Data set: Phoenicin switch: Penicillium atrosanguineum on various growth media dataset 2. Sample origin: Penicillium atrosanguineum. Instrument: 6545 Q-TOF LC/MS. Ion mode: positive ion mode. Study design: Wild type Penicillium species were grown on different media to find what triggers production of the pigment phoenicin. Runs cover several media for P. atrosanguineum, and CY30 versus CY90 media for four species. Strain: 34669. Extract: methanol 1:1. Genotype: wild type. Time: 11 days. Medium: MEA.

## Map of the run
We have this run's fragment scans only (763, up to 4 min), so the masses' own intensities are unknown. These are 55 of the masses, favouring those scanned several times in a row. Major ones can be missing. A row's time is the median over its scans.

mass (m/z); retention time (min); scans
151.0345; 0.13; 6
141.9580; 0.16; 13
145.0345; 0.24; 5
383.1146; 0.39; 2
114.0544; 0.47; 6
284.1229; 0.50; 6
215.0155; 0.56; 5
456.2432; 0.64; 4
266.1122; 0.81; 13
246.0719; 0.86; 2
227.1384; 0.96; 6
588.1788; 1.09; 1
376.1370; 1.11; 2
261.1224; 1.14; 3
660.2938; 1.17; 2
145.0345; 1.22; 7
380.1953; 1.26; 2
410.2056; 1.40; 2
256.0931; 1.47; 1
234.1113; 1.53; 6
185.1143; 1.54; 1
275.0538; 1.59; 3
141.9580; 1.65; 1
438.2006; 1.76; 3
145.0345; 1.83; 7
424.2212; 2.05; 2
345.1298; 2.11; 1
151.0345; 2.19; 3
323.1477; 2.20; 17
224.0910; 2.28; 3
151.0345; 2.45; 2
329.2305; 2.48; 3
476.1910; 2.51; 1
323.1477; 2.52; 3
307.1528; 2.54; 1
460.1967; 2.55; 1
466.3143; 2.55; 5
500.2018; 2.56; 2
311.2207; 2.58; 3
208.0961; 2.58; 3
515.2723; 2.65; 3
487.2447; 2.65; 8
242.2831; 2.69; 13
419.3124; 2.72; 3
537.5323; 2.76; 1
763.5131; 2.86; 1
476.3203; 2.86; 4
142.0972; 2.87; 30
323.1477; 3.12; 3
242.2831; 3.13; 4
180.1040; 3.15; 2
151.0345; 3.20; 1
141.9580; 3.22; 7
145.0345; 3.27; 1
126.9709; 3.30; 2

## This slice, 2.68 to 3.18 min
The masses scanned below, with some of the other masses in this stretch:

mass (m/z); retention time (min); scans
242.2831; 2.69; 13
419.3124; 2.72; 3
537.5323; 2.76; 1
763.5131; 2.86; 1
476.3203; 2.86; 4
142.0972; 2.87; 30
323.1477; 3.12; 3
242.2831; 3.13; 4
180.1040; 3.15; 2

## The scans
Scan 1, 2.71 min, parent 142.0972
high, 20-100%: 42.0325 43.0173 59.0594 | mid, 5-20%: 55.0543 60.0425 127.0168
Ion C6H12N3O+, likely [M+H]+ of C6H11N3O; structure open.
Peaks:
42.0325 C2H4N+
43.0173 C2H3O+ loss of C4H9N3
55.0543 C4H7+ loss of C2H5N3O
59.0594 C2H7N2+ loss of C4H5NO
60.0425 C2H6NO+ loss of C4H6N2

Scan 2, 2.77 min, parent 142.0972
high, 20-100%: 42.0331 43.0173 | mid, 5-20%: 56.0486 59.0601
Ion C6H12N3O+, likely [M+H]+ of C6H11N3O; structure open.
Peaks:
42.0331 C2H4N+
43.0173 C2H3O+ loss of C4H9N3
56.0486 C3H6N+ loss of C3H6N2O
59.0601 C2H7N2+ loss of C4H5NO

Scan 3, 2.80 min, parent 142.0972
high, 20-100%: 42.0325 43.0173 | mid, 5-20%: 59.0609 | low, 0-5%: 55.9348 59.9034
Ion C6H12N3O+, likely [M+H]+ of C6H11N3O; structure open.
Peaks:
42.0325 C2H4N+
43.0173 C2H3O+ loss of C4H9N3
59.0609 C2H7N2+ loss of C4H5NO

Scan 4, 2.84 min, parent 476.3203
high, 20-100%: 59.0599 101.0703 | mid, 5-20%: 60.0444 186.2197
Small ions: 101.0703 C4H9N2O+, 60.0444 C2H6NO+, 59.0599 C2H7N2+.

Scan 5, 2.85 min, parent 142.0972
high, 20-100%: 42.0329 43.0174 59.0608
Ion C6H12N3O+, likely [M+H]+ of C6H11N3O; structure open.
Peaks:
42.0329 C2H4N+
43.0174 C2H3O+ loss of C4H9N3
59.0608 C2H7N2+ loss of C4H5NO

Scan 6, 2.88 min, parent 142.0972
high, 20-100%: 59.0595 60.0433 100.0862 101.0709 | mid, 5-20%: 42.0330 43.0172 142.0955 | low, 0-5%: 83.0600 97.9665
Ion C6H12N3O+, likely [M+H]+ of C6H11N3O; structure open.
Peaks:
42.0330 C2H4N+
43.0172 C2H3O+ loss of C4H9N3
59.0595 C2H7N2+ loss of C4H5NO
60.0433 C2H6NO+ loss of C4H6N2
83.0600 C4H7N2+ loss of C2H5NO
100.0862 C4H10N3+ loss of C2H2O
101.0709 C4H9N2O+ loss of C2H3N
142.0955 precursor

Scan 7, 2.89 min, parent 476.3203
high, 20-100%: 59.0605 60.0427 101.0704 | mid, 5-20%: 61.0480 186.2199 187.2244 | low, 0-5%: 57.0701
Small ions: 101.0704 C4H9N2O+, 60.0427 C2H6NO+, 59.0605 C2H7N2+.

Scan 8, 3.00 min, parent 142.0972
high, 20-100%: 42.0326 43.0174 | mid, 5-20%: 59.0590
Ion C6H12N3O+, likely [M+H]+ of C6H11N3O; structure open.
Peaks:
42.0326 C2H4N+
43.0174 C2H3O+ loss of C4H9N3
59.0590 C2H7N2+ loss of C4H5NO

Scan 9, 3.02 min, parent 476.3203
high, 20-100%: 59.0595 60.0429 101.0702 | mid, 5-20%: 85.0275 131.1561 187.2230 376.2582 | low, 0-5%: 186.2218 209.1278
Small ions: 101.0702 C4H9N2O+, 60.0429 C2H6NO+, 59.0595 C2H7N2+.

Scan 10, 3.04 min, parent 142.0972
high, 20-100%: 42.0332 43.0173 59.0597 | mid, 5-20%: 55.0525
Ion C6H12N3O+, likely [M+H]+ of C6H11N3O; structure open.
Peaks:
42.0332 C2H4N+
43.0173 C2H3O+ loss of C4H9N3
55.0525 C4H7+ loss of C2H5N3O
59.0597 C2H7N2+ loss of C4H5NO

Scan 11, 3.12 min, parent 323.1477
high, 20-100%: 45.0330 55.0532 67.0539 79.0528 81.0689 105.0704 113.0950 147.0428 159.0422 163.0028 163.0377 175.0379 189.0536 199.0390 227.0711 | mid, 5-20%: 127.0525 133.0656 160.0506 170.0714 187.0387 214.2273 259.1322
Best ion formula, uncertain: C17H23O6+.
Possible structures for C17H22O6 [M+H]+ (probability):
7-methoxyresorcylide, COC1CCCC(C)OC(=O)c2c(O)cc(O)cc2CC(=O)C1 15%
not listed 85%
Peaks:
45.0330 C2H5O+
55.0532 C4H7+
67.0539 C5H7+
79.0528 C6H7+
81.0689 C6H9+
105.0704 C8H9+
113.0950 C7H13O+
127.0525 C10H7+
133.0656 C9H9O+
147.0428 C9H7O2+
159.0422 C10H7O2+
163.0377 C9H7O3+
175.0379 C10H7O3+
189.0536 C11H9O3+
227.0711 C14H11O3+
259.1322 C16H19O3+ loss of CH2O2 + H2O

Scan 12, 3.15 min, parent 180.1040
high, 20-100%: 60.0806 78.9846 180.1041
Best ion formula, uncertain: C7H18NO2S+.
Peaks:
60.0806 C3H10N+
78.9846 CH3O2S+
180.1041 precursor

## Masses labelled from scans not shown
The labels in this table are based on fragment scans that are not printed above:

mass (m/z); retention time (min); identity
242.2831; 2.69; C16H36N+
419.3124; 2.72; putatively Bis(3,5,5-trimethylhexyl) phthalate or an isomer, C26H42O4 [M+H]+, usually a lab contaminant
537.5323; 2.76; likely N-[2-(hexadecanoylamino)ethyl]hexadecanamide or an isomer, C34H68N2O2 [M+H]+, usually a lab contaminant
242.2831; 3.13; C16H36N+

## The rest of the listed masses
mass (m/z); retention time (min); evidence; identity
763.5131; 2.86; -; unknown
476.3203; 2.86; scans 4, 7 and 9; unknown
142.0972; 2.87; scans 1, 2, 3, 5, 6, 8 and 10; probably C6H11N3O [M+H]+
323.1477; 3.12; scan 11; tentatively C17H23O6+
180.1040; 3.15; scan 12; tentatively C7H18NO2S+